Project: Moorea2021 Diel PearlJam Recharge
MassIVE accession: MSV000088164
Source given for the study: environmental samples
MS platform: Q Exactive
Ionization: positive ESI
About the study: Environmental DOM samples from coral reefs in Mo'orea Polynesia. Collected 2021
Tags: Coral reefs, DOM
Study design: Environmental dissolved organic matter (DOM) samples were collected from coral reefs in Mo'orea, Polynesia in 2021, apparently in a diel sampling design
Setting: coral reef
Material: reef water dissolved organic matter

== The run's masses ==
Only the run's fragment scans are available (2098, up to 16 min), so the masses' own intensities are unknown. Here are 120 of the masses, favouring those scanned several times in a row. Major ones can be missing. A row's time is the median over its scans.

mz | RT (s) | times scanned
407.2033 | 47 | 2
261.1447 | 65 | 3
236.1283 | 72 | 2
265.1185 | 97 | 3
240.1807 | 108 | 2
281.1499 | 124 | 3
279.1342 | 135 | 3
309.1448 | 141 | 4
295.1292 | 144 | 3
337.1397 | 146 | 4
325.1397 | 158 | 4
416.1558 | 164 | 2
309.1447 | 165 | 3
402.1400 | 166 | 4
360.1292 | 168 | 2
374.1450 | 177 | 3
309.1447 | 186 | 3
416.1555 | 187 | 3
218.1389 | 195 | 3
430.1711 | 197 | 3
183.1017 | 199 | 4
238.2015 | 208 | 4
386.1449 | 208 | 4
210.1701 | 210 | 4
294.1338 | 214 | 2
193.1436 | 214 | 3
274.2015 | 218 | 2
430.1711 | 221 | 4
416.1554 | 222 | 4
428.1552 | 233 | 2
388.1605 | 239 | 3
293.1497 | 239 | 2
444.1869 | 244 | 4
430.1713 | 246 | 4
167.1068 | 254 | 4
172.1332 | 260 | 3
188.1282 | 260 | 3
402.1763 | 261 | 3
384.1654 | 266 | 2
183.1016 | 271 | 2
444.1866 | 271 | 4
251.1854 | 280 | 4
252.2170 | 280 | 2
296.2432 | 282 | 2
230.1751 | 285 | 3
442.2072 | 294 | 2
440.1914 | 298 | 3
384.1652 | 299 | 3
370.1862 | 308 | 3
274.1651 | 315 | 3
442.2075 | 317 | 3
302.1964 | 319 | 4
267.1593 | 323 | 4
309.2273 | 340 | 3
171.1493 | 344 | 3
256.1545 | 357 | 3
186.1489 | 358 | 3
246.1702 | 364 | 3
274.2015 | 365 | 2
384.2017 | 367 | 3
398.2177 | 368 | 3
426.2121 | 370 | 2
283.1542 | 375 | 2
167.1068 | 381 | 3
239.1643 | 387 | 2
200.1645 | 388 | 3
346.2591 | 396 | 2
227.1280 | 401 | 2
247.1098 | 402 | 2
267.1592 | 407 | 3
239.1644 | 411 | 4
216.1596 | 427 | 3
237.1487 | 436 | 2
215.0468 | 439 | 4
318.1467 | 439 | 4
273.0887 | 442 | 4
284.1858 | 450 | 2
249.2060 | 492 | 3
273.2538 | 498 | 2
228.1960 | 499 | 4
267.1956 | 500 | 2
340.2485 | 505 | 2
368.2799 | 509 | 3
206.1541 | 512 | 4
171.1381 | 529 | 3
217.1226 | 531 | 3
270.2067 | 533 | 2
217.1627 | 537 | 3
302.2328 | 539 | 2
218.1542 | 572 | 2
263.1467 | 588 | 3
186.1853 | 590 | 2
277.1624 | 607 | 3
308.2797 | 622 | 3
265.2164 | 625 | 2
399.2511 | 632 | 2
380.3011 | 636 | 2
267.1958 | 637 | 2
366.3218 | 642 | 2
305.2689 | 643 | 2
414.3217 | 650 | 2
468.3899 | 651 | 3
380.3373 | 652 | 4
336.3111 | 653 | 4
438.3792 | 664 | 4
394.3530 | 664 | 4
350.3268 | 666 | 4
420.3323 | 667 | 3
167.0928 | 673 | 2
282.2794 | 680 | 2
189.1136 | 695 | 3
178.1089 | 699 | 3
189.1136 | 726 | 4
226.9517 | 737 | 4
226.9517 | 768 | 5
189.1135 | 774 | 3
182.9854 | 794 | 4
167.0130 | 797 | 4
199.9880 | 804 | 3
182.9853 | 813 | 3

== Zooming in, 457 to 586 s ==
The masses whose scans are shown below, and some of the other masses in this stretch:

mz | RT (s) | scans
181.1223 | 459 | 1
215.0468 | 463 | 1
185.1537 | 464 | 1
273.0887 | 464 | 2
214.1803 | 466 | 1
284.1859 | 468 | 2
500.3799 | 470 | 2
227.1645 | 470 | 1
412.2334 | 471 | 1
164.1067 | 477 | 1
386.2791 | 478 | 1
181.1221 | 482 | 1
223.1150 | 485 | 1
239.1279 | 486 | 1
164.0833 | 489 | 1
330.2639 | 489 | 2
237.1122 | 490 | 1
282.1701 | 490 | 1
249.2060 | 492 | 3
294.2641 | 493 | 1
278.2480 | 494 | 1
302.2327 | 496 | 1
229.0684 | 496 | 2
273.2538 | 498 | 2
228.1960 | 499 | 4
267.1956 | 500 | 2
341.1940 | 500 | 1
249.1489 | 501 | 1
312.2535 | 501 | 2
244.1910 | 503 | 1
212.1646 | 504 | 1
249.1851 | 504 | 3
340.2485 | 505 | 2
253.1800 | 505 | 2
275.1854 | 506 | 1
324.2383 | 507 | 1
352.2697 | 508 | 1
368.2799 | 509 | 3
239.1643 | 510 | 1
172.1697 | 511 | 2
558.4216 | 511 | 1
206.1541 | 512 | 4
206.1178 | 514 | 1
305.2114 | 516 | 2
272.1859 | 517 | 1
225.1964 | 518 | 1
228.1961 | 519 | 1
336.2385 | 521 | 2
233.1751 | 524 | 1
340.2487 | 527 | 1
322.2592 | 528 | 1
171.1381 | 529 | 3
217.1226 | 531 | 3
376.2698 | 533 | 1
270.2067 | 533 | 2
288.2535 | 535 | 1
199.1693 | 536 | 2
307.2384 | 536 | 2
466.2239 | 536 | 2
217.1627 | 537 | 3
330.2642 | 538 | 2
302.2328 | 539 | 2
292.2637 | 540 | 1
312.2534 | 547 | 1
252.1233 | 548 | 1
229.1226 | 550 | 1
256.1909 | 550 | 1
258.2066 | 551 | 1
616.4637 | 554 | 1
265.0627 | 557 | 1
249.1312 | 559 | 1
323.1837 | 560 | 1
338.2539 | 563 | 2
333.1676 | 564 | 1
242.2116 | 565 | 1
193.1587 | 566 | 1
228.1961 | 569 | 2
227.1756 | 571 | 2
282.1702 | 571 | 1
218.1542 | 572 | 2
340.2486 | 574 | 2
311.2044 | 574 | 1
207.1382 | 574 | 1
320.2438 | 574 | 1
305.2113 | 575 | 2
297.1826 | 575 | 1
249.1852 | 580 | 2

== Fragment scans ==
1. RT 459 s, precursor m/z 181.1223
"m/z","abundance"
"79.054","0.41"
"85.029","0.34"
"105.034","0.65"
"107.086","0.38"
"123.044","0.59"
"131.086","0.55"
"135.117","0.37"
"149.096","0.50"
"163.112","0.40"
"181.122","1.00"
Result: C11H17O2+; most likely C11H16O2 as [M+H]+. No structure assigned.
Peaks:
  m/z 181.122 C11H17O2+ (precursor)
  m/z 163.112 C11H15O+ (H2O lost)
  m/z 149.096 C10H13O+ (CH4O lost)
  m/z 135.117 C10H15+ (CH2O2 lost)
  m/z 131.086 C10H11+
  m/z 123.044 C7H7O2+ (C4H10 lost)
  m/z 107.086 C8H11+ (C3H6O2 lost)
  m/z 85.029 C4H5O2+ (C7H12 lost)
  m/z 79.054 C6H7+

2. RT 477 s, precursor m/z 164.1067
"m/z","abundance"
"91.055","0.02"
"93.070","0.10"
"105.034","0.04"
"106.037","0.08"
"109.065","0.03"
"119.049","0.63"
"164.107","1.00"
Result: Ion formula C10H14NO+; adduct and structure open. Class: Benzene and substituted derivatives.
Peaks:
  m/z 164.107 C10H14NO+ (precursor)
  m/z 119.049 C8H7O+ (C2H7N lost)
  m/z 109.065 C7H9O+ (C3H5N lost)
  m/z 105.034 C7H5O+ (C3H9N lost)
  m/z 93.070 C7H9+ (C3H5NO lost)

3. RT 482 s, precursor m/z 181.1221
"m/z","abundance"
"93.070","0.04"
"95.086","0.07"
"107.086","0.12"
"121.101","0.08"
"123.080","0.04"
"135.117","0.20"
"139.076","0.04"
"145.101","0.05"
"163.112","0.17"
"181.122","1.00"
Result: Neutral formula C11H16O2 ([M+H]+); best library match Dihydroactinidiolide, SMILES CC1(C)CCCC2(C)OC(=O)C=C12. Belongs to Benzofurans.
Peaks:
  m/z 181.122 C11H17O2+ (precursor)
  m/z 163.112 C11H15O+ (H2O lost)
  m/z 145.101 C11H13+ (2 H2O lost)
  m/z 139.076 C8H11O2+ (C3H6 lost)
  m/z 135.117 C10H15+ (CH2O2 lost)
  m/z 123.080 C8H11O+ (C3H6O lost)
  m/z 121.101 C9H13+ (C2H4O2 lost)
  m/z 107.086 C8H11+ (C3H6O2 lost)
  m/z 95.086 C7H11+ (C4H6O2 lost)
  m/z 93.070 C7H9+ (C4H8O2 lost)

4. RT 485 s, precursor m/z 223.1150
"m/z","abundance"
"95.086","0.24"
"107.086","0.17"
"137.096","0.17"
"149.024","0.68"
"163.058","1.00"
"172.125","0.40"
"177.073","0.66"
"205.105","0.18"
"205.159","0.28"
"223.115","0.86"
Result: Ion formula C13H19OS+; adduct and structure open.
Peaks:
  m/z 223.115 C13H19OS+ (precursor)
  m/z 205.105 C13H17S+ (H2O lost)
  m/z 177.073 C11H13S+ (C2H6O lost)
  m/z 172.125 C13H16+•
  m/z 163.058 C10H11S+ (C3H8O lost)
  m/z 137.096 C9H13O+ (C4H6S lost)
  m/z 107.086 C8H11+
  m/z 95.086 C7H11+

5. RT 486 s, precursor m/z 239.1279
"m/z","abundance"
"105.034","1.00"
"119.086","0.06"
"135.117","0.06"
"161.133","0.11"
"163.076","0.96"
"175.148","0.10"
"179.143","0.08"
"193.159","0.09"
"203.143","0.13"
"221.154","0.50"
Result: C13H19O4+; most likely C13H18O4 as [M+H]+. No structure assigned. Class: Benzene and substituted derivatives.
Peaks:
  m/z 163.076 C10H11O2+ (C3H8O2 lost)
  m/z 161.133 C12H17+ (CH2O4 lost)
  m/z 135.117 C10H15+
  m/z 119.086 C9H11+
  m/z 105.034 C7H5O+

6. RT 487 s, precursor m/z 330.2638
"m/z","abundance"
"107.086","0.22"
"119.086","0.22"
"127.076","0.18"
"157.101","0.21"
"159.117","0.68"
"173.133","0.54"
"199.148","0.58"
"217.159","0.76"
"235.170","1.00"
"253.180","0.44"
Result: Ion formula C18H36NO4+; adduct and structure open.
Peaks:
  m/z 253.180 C15H25O3+
  m/z 235.170 C15H23O2+
  m/z 217.159 C15H21O+
  m/z 199.148 C15H19+
  m/z 173.133 C13H17+
  m/z 159.117 C12H15+
  m/z 157.101 C12H13+
  m/z 127.076 C7H11O2+
  m/z 119.086 C9H11+
  m/z 107.086 C8H11+

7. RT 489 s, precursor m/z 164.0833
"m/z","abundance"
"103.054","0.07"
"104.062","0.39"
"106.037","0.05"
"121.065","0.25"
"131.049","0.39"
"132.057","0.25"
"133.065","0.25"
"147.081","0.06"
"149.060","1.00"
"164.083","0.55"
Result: The ion is best explained as C10H12O2+.
Peaks:
  m/z 164.083 C10H12O2+ (precursor)
  m/z 149.060 C9H9O2+ (CH3 lost)
  m/z 147.081 C10H11O+ (HO lost)
  m/z 133.065 C9H9O+ (CH3O lost)
  m/z 132.057 C9H8O+•
  m/z 131.049 C9H7O+
  m/z 121.065 C8H9O+ (C2H3O lost)
  m/z 104.062 C8H8+•
  m/z 103.054 C8H7+ (C2H5O2 lost)

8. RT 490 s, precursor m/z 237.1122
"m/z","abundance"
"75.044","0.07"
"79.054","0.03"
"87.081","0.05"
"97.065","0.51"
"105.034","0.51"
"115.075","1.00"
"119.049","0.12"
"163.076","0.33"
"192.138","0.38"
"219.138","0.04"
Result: C13H17O4+; most likely C13H16O4 as [M+H]+. No structure assigned. Class: Benzene and substituted derivatives.
Peaks:
  m/z 163.076 C10H11O2+ (C3H6O2 lost)
  m/z 119.049 C8H7O+
  m/z 115.075 C6H11O2+
  m/z 105.034 C7H5O+
  m/z 97.065 C6H9O+
  m/z 87.081 C5H11O+
  m/z 75.044 C3H7O2+

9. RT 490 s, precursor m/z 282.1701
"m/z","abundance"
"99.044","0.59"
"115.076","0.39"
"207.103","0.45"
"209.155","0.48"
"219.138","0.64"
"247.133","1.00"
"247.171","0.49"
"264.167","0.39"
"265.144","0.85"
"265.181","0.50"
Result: C15H24NO4+; most likely C15H20O4 as [M+NH4]+. No structure assigned.
Peaks:
  m/z 265.144 C15H21O4+ (NH3 lost)
  m/z 247.133 C15H19O3+ (H2O + NH3 lost)
  m/z 219.138 C14H19O2+ (CH5NO2 lost)
  m/z 209.155 C13H21O2+ (C2H3NO2 lost)
  m/z 207.103 C12H15O3+ (C3H9NO lost)
  m/z 115.076 C6H11O2+
  m/z 99.044 C5H7O2+

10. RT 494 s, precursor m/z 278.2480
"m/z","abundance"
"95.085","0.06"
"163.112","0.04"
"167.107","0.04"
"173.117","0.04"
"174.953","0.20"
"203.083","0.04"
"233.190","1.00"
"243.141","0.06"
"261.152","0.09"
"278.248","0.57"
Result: Ion formula C18H32NO+; adduct and structure open.
Peaks:
  m/z 278.248 C18H32NO+ (precursor)
  m/z 233.190 C16H25O+ (C2H7N lost)
  m/z 163.112 C11H15O+
  m/z 95.085 C7H11+

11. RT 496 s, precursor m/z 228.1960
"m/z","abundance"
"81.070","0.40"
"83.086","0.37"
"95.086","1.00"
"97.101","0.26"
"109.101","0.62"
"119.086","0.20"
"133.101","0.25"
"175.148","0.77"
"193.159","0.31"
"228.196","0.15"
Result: Ion formula C13H26NO2+; adduct and structure open. Class: Fatty Acyls.
Peaks:
  m/z 228.196 C13H26NO2+ (precursor)
  m/z 193.159 C13H21O+ (H2O + NH3 lost)
  m/z 175.148 C13H19+ (2 H2O + NH3 lost)
  m/z 133.101 C10H13+
  m/z 119.086 C9H11+
  m/z 109.101 C8H13+
  m/z 97.101 C7H13+
  m/z 95.086 C7H11+
  m/z 83.086 C6H11+
  m/z 81.070 C6H9+

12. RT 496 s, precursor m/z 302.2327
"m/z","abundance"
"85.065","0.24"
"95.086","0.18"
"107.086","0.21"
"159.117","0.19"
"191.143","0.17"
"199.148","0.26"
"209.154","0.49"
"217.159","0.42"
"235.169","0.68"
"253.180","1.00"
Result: Ion formula C16H32NO4+; adduct and structure open.
Peaks:
  m/z 253.180 C15H25O3+
  m/z 235.169 C15H23O2+
  m/z 217.159 C15H21O+
  m/z 209.154 C13H21O2+
  m/z 199.148 C15H19+
  m/z 191.143 C13H19O+
  m/z 159.117 C12H15+
  m/z 107.086 C8H11+
  m/z 95.086 C7H11+
  m/z 85.065 C5H9O+

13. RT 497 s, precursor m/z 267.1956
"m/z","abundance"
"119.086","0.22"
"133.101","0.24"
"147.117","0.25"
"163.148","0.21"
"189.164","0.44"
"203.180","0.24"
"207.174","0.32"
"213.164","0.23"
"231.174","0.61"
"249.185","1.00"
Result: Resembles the [M+H-H2O]+ spectrum of 12,15-dihydroxy-7-methyl-8-oxabicyclo[11.3.0]hexadeca-2,10-dien-9-one (CC1CCCC=CC2CC(O)CC2C(O)C=CC(=O)O1, m/z 263.1642); the precursor differs by +H4. (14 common, 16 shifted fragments) That gives C16H27O3+. The scaffold is a hypothesis.
Peaks:
  m/z 249.185 C16H25O2+ (H2O lost)
  m/z 231.174 C16H23O+ (2 H2O lost)
  m/z 213.164 C16H21+ (3 H2O lost)
  m/z 207.174 C14H23O+ (C2H4O2 lost)
  m/z 203.180 C15H23+ (CH2O2 + H2O lost)
  m/z 189.164 C14H21+ (C2H6O3 lost)
  m/z 163.148 C12H19+
  m/z 147.117 C11H15+
  m/z 133.101 C10H13+
  m/z 119.086 C9H11+

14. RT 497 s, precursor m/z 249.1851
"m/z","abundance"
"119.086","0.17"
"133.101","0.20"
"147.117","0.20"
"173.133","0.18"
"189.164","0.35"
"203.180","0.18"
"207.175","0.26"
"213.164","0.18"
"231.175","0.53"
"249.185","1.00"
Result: Ion formula C16H25O2+; adduct and structure open. Class: Prenol lipids.
Peaks:
  m/z 249.185 C16H25O2+ (precursor)
  m/z 231.175 C16H23O+ (H2O lost)
  m/z 213.164 C16H21+ (2 H2O lost)
  m/z 207.175 C14H23O+ (C2H2O lost)
  m/z 203.180 C15H23+ (CH2O2 lost)
  m/z 189.164 C14H21+ (C2H4O2 lost)
  m/z 173.133 C13H17+ (C3H8O2 lost)
  m/z 147.117 C11H15+
  m/z 133.101 C10H13+
  m/z 119.086 C9H11+

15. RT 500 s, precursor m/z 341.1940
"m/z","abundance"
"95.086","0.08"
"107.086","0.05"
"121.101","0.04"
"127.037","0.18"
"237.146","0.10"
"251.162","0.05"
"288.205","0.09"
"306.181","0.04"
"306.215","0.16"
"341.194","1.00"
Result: C16H30NaO6+; most likely C16H30O6 as [M+Na]+. No structure assigned. This ion alone may not settle the call.
Peaks:
  m/z 341.194 C16H30NaO6+ (precursor)
  m/z 251.162 C13H24NaO3+ (C3H6O3 lost)
  m/z 237.146 C12H22NaO3+
  m/z 127.037 C4H8NaO3+
  m/z 121.101 C9H13+
  m/z 107.086 C8H11+
  m/z 95.086 C7H11+

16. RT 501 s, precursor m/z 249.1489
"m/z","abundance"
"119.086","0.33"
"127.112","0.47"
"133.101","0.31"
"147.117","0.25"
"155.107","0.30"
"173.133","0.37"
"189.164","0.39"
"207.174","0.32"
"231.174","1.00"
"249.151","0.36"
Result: C15H21O3+; most likely C15H20O3 as [M+H]+. No structure assigned.
Peaks:
  m/z 249.151 C15H21O3+ (precursor)
  m/z 173.133 C13H17+ (C2H4O3 lost)
  m/z 155.107 C9H15O2+ (C6H6O lost)
  m/z 147.117 C11H15+
  m/z 133.101 C10H13+
  m/z 127.112 C8H15O+
  m/z 119.086 C9H11+

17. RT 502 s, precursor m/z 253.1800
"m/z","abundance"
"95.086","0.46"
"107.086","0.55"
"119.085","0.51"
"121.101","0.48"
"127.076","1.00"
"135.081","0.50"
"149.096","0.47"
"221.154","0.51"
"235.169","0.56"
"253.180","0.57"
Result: C15H25O3+; most likely C15H24O3 as [M+H]+. No structure assigned.
Peaks:
  m/z 253.180 C15H25O3+ (precursor)
  m/z 235.169 C15H23O2+ (H2O lost)
  m/z 221.154 C14H21O2+ (CH4O lost)
  m/z 149.096 C10H13O+
  m/z 135.081 C9H11O+
  m/z 127.076 C7H11O2+
  m/z 121.101 C9H13+
  m/z 119.085 C9H11+
  m/z 107.086 C8H11+
  m/z 95.086 C7H11+

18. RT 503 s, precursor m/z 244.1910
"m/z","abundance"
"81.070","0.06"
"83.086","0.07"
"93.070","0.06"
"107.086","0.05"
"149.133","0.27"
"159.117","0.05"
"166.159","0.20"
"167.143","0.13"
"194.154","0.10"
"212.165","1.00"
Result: Ion formula C13H26NO3+; adduct and structure open. Class: Fatty Acyls.
Peaks:
  m/z 212.165 C12H22NO2+ (CH4O lost)
  m/z 194.154 C12H20NO+
  m/z 167.143 C11H19O+ (C2H7NO2 lost)
  m/z 166.159 C11H20N+ (C2H6O3 lost)
  m/z 159.117 C12H15+
  m/z 149.133 C11H17+
  m/z 107.086 C8H11+
  m/z 93.070 C7H9+
  m/z 83.086 C6H11+
  m/z 81.070 C6H9+

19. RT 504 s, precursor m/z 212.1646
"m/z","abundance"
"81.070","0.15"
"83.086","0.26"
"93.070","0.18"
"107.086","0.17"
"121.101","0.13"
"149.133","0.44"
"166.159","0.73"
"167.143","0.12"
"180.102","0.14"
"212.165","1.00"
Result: Ion formula C12H22NO2+; adduct and structure open.
Peaks:
  m/z 212.165 C12H22NO2+ (precursor)
  m/z 167.143 C11H19O+ (CH3NO lost)
  m/z 166.159 C11H20N+ (CH2O2 lost)
  m/z 149.133 C11H17+ (CH5NO2 lost)
  m/z 121.101 C9H13+ (C3H9NO2 lost)
  m/z 107.086 C8H11+
  m/z 93.070 C7H9+
  m/z 83.086 C6H11+
  m/z 81.070 C6H9+

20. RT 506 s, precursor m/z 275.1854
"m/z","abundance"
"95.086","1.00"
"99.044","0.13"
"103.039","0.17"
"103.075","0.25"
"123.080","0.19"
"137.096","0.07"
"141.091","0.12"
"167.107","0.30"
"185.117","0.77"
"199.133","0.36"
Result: Ion formula C14H27O5+; adduct and structure open.
Peaks:
  m/z 199.133 C11H19O3+ (C3H8O2 lost)
  m/z 185.117 C10H17O3+ (C4H10O2 lost)
  m/z 141.091 C8H13O2+
  m/z 137.096 C9H13O+
  m/z 123.080 C8H11O+
  m/z 103.075 C5H11O2+
  m/z 103.039 C4H7O3+
  m/z 99.044 C5H7O2+
  m/z 95.086 C7H11+

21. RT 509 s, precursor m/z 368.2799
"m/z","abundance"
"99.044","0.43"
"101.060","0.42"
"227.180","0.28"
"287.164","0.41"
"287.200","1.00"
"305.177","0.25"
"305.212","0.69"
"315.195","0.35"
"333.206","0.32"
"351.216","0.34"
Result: Ion formula C21H38NO4+; adduct and structure open.
Peaks:
  m/z 305.212 C19H29O3+
  m/z 287.200 C19H27O2+
  m/z 101.060 C5H9O2+
  m/z 99.044 C5H7O2+

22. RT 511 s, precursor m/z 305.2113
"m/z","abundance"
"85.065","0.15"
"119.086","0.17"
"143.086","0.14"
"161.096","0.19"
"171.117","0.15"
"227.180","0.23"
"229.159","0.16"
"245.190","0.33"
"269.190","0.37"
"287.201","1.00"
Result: Ion formula C19H29O3+; adduct and structure open.
Peaks:
  m/z 287.201 C19H27O2+ (H2O lost)
  m/z 269.190 C19H25O+ (2 H2O lost)
  m/z 245.190 C17H25O+ (C2H4O2 lost)
  m/z 229.159 C16H21O+ (C3H8O2 lost)
  m/z 227.180 C17H23+ (C2H6O3 lost)
  m/z 171.117 C13H15+
  m/z 161.096 C11H13O+
  m/z 143.086 C11H11+
  m/z 119.086 C9H11+
  m/z 85.065 C5H9O+

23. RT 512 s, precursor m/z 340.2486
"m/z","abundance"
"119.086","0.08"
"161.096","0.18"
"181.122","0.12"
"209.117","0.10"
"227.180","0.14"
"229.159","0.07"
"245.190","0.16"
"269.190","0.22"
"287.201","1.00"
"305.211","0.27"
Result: Ion formula C19H34NO4+; adduct and structure open.
Peaks:
  m/z 305.211 C19H29O3+ (H2O + NH3 lost)
  m/z 287.201 C19H27O2+ (2 H2O + NH3 lost)
  m/z 269.190 C19H25O+
  m/z 245.190 C17H25O+
  m/z 229.159 C16H21O+
  m/z 227.180 C17H23+
  m/z 209.117 C12H17O3+
  m/z 181.122 C11H17O2+
  m/z 161.096 C11H13O+
  m/z 119.086 C9H11+

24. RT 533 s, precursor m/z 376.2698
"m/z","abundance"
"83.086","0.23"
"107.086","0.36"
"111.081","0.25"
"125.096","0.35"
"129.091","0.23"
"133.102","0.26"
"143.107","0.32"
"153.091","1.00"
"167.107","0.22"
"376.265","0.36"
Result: C19H38NO6+; most likely C19H34O6 as [M+NH4]+. No structure assigned.
Peaks:
  m/z 167.107 C10H15O2+
  m/z 153.091 C9H13O2+
  m/z 143.107 C8H15O2+
  m/z 133.102 C10H13+
  m/z 129.091 C7H13O2+
  m/z 125.096 C8H13O+
  m/z 111.081 C7H11O+
  m/z 107.086 C8H11+
  m/z 83.086 C6H11+

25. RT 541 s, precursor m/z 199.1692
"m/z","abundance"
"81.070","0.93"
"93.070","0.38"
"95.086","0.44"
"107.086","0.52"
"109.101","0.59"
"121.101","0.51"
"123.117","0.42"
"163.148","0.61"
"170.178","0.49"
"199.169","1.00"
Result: C12H23O2+; most likely C12H22O2 as [M+H]+. No structure assigned.
Peaks:
  m/z 199.169 C12H23O2+ (precursor)
  m/z 163.148 C12H19+ (2 H2O lost)
  m/z 123.117 C9H15+ (C3H8O2 lost)
  m/z 121.101 C9H13+
  m/z 109.101 C8H13+ (C4H10O2 lost)
  m/z 107.086 C8H11+
  m/z 95.086 C7H11+
  m/z 93.070 C7H9+
  m/z 81.070 C6H9+

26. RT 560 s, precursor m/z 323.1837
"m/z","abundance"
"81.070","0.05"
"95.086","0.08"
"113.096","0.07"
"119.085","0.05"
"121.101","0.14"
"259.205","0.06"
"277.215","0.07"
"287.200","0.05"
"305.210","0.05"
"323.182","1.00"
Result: Tentative composition C16H28NaO5+. This ion alone may not settle the call.
Peaks:
  m/z 323.182 C16H28NaO5+ (precursor)
  m/z 121.101 C9H13+
  m/z 119.085 C9H11+
  m/z 113.096 C7H13O+
  m/z 95.086 C7H11+
  m/z 81.070 C6H9+

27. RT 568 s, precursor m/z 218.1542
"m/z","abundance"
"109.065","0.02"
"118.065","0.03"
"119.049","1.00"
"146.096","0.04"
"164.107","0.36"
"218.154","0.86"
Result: C14H20NO+; most likely C14H19NO as [M+H]+. No structure assigned. Class: Benzene and substituted derivatives.
Peaks:
  m/z 218.154 C14H20NO+ (precursor)
  m/z 164.107 C10H14NO+ (C4H6 lost)
  m/z 119.049 C8H7O+ (C6H13N lost)

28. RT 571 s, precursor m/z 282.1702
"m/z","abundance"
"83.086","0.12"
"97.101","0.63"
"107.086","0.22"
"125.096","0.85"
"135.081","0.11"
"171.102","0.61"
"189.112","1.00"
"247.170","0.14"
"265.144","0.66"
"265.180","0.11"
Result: C15H24NO4+; most likely C15H20O4 as [M+NH4]+. No structure assigned.
Peaks:
  m/z 265.144 C15H21O4+ (NH3 lost)
  m/z 189.112 C9H17O4+ (C6H7N lost)
  m/z 171.102 C9H15O3+
  m/z 135.081 C9H11O+
  m/z 125.096 C8H13O+
  m/z 107.086 C8H11+
  m/z 97.101 C7H13+
  m/z 83.086 C6H11+

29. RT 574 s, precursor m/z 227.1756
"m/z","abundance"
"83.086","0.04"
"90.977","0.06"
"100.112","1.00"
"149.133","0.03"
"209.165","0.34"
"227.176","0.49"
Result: Ion formula C12H23N2O2+; adduct and structure open.
Peaks:
  m/z 227.176 C12H23N2O2+ (precursor)
  m/z 209.165 C12H21N2O+ (H2O lost)
  m/z 100.112 C6H14N+
  m/z 83.086 C6H11+

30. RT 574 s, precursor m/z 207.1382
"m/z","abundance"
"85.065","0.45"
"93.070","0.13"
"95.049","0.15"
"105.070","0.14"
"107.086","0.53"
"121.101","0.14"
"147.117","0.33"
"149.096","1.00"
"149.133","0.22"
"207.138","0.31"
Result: Ion formula C13H19O2+; adduct and structure open.
Peaks:
  m/z 207.138 C13H19O2+ (precursor)
  m/z 149.133 C11H17+ (C2H2O2 lost)
  m/z 149.096 C10H13O+ (C3H6O lost)
  m/z 147.117 C11H15+ (C2H4O2 lost)
  m/z 121.101 C9H13+ (C4H6O2 lost)
  m/z 107.086 C8H11+
  m/z 105.070 C8H9+
  m/z 95.049 C6H7O+
  m/z 93.070 C7H9+
  m/z 85.065 C5H9O+

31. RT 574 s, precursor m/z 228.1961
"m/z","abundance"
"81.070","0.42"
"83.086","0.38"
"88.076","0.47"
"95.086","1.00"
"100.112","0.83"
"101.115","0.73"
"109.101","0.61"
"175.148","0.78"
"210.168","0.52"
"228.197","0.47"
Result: Ion formula C13H26NO2+; adduct and structure open.
Peaks:
  m/z 228.197 C13H26NO2+ (precursor)
  m/z 175.148 C13H19+ (2 H2O + NH3 lost)
  m/z 109.101 C8H13+
  m/z 100.112 C6H14N+
  m/z 95.086 C7H11+
  m/z 88.076 C4H10NO+
  m/z 83.086 C6H11+
  m/z 81.070 C6H9+

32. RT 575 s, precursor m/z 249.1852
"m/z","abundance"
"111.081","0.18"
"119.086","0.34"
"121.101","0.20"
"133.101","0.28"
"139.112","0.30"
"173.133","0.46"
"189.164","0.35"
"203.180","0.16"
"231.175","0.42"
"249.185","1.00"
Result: Ion formula C16H25O2+; adduct and structure open.
Peaks:
  m/z 249.185 C16H25O2+ (precursor)
  m/z 231.175 C16H23O+ (H2O lost)
  m/z 203.180 C15H23+ (CH2O2 lost)
  m/z 189.164 C14H21+ (C2H4O2 lost)
  m/z 173.133 C13H17+ (C3H8O2 lost)
  m/z 139.112 C9H15O+
  m/z 133.101 C10H13+
  m/z 121.101 C9H13+
  m/z 119.086 C9H11+
  m/z 111.081 C7H11O+

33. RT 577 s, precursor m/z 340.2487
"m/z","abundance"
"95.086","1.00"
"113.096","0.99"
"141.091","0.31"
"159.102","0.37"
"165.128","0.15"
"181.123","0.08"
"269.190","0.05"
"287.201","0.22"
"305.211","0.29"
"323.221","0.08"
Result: Ion formula C19H34NO4+; adduct and structure open.
Peaks:
  m/z 305.211 C19H29O3+ (H2O + NH3 lost)
  m/z 287.201 C19H27O2+ (2 H2O + NH3 lost)
  m/z 269.190 C19H25O+
  m/z 181.123 C11H17O2+
  m/z 165.128 C11H17O+
  m/z 159.102 C8H15O3+
  m/z 141.091 C8H13O2+
  m/z 113.096 C7H13O+
  m/z 95.086 C7H11+

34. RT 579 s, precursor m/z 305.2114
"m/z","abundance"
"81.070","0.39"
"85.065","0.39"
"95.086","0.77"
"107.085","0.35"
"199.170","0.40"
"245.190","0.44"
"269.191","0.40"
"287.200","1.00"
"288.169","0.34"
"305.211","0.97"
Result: Ion formula C19H29O3+; adduct and structure open.
Peaks:
  m/z 305.211 C19H29O3+ (precursor)
  m/z 287.200 C19H27O2+ (H2O lost)
  m/z 269.191 C19H25O+ (2 H2O lost)
  m/z 245.190 C17H25O+ (C2H4O2 lost)
  m/z 199.170 C12H23O2+
  m/z 107.085 C8H11+
  m/z 95.086 C7H11+
  m/z 85.065 C5H9O+
  m/z 81.070 C6H9+

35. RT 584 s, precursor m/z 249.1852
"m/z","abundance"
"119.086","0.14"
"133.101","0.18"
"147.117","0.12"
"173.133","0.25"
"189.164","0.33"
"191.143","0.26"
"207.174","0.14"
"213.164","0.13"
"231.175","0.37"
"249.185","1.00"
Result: Ion formula C16H25O2+; adduct and structure open.
Peaks:
  m/z 249.185 C16H25O2+ (precursor)
  m/z 231.175 C16H23O+ (H2O lost)
  m/z 213.164 C16H21+ (2 H2O lost)
  m/z 207.174 C14H23O+ (C2H2O lost)
  m/z 191.143 C13H19O+ (C3H6O lost)
  m/z 189.164 C14H21+ (C2H4O2 lost)
  m/z 173.133 C13H17+ (C3H8O2 lost)
  m/z 147.117 C11H15+
  m/z 133.101 C10H13+
  m/z 119.086 C9H11+

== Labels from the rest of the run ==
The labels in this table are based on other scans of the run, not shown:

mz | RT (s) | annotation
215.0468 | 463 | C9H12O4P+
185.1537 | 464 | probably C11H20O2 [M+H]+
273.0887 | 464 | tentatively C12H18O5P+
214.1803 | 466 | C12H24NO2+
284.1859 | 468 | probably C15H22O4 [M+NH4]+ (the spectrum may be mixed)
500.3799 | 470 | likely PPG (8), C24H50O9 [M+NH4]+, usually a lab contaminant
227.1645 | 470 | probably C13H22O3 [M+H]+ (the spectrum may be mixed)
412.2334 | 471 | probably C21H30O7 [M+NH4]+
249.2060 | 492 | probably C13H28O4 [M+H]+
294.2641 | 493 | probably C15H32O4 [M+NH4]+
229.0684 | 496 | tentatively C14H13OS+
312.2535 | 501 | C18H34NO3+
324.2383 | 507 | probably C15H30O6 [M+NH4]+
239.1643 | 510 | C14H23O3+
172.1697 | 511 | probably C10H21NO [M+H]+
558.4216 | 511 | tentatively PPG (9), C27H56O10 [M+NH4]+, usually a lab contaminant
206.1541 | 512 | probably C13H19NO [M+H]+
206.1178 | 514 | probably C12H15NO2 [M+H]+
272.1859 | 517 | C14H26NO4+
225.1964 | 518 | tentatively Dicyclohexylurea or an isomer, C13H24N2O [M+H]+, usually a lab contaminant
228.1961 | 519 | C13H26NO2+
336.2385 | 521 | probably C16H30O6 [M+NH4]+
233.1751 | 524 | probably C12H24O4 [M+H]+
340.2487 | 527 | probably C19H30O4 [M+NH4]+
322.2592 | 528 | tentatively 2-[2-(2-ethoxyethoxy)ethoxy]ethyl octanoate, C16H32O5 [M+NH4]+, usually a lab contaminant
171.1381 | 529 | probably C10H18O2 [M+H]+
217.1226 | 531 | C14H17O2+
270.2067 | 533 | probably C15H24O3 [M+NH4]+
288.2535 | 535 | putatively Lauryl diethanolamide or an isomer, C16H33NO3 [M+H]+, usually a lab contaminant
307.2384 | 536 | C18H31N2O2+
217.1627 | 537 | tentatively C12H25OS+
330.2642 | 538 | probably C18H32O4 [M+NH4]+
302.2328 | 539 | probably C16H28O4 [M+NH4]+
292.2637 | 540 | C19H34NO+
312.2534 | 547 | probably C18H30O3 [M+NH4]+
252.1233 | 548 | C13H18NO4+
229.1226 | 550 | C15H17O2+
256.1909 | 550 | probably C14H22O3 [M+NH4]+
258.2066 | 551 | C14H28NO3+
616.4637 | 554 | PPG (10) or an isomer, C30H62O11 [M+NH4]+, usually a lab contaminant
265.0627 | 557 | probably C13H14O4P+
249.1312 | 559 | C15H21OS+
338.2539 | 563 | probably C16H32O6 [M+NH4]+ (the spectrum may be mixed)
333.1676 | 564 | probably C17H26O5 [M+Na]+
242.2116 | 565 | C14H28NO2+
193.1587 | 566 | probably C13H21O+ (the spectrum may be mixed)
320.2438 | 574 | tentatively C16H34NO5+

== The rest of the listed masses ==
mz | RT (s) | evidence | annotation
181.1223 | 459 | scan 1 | probably C11H16O2 [M+H]+
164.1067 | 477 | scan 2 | C10H14NO+
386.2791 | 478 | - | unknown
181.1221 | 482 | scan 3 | putatively Dihydroactinidiolide, C11H16O2 [M+H]+
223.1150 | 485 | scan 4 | C13H19OS+
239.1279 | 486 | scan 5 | probably C13H18O4 [M+H]+
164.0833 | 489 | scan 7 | C10H12O2+
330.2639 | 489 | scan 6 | C18H36NO4+
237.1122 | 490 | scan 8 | probably C13H16O4 [M+H]+
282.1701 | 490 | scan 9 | probably C15H20O4 [M+NH4]+
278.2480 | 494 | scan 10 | C18H32NO+
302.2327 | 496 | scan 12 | C16H32NO4+
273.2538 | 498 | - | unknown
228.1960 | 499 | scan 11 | C13H26NO2+
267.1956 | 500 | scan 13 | C16H27O3+
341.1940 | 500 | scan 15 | probably C16H30O6 [M+Na]+
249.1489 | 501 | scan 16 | probably C15H20O3 [M+H]+
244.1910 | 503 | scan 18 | C13H26NO3+
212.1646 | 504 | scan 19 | C12H22NO2+
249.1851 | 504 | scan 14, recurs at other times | C16H25O2+ (perhaps background, or a peak's tail)
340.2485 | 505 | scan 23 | C19H34NO4+
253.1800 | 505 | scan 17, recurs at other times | probably C15H24O3 [M+H]+ (perhaps background, or a peak's tail)
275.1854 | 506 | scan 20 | C14H27O5+
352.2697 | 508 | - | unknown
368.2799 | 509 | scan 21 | C21H38NO4+
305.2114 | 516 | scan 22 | C19H29O3+
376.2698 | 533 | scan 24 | probably C19H34O6 [M+NH4]+
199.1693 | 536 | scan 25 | probably C12H22O2 [M+H]+
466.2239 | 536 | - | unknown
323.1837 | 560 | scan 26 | tentatively C16H28NaO5+
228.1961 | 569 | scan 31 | C13H26NO2+
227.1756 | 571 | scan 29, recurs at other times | C12H23N2O2+ (perhaps background, or a peak's tail)
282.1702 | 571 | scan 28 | probably C15H20O4 [M+NH4]+
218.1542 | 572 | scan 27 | probably C14H19NO [M+H]+
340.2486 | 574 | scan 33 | C19H34NO4+
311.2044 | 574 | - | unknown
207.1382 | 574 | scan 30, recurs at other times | C13H19O2+ (perhaps background, or a peak's tail)
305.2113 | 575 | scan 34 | C19H29O3+
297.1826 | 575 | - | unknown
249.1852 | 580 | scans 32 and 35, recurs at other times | C16H25O2+ (perhaps background, or a peak's tail)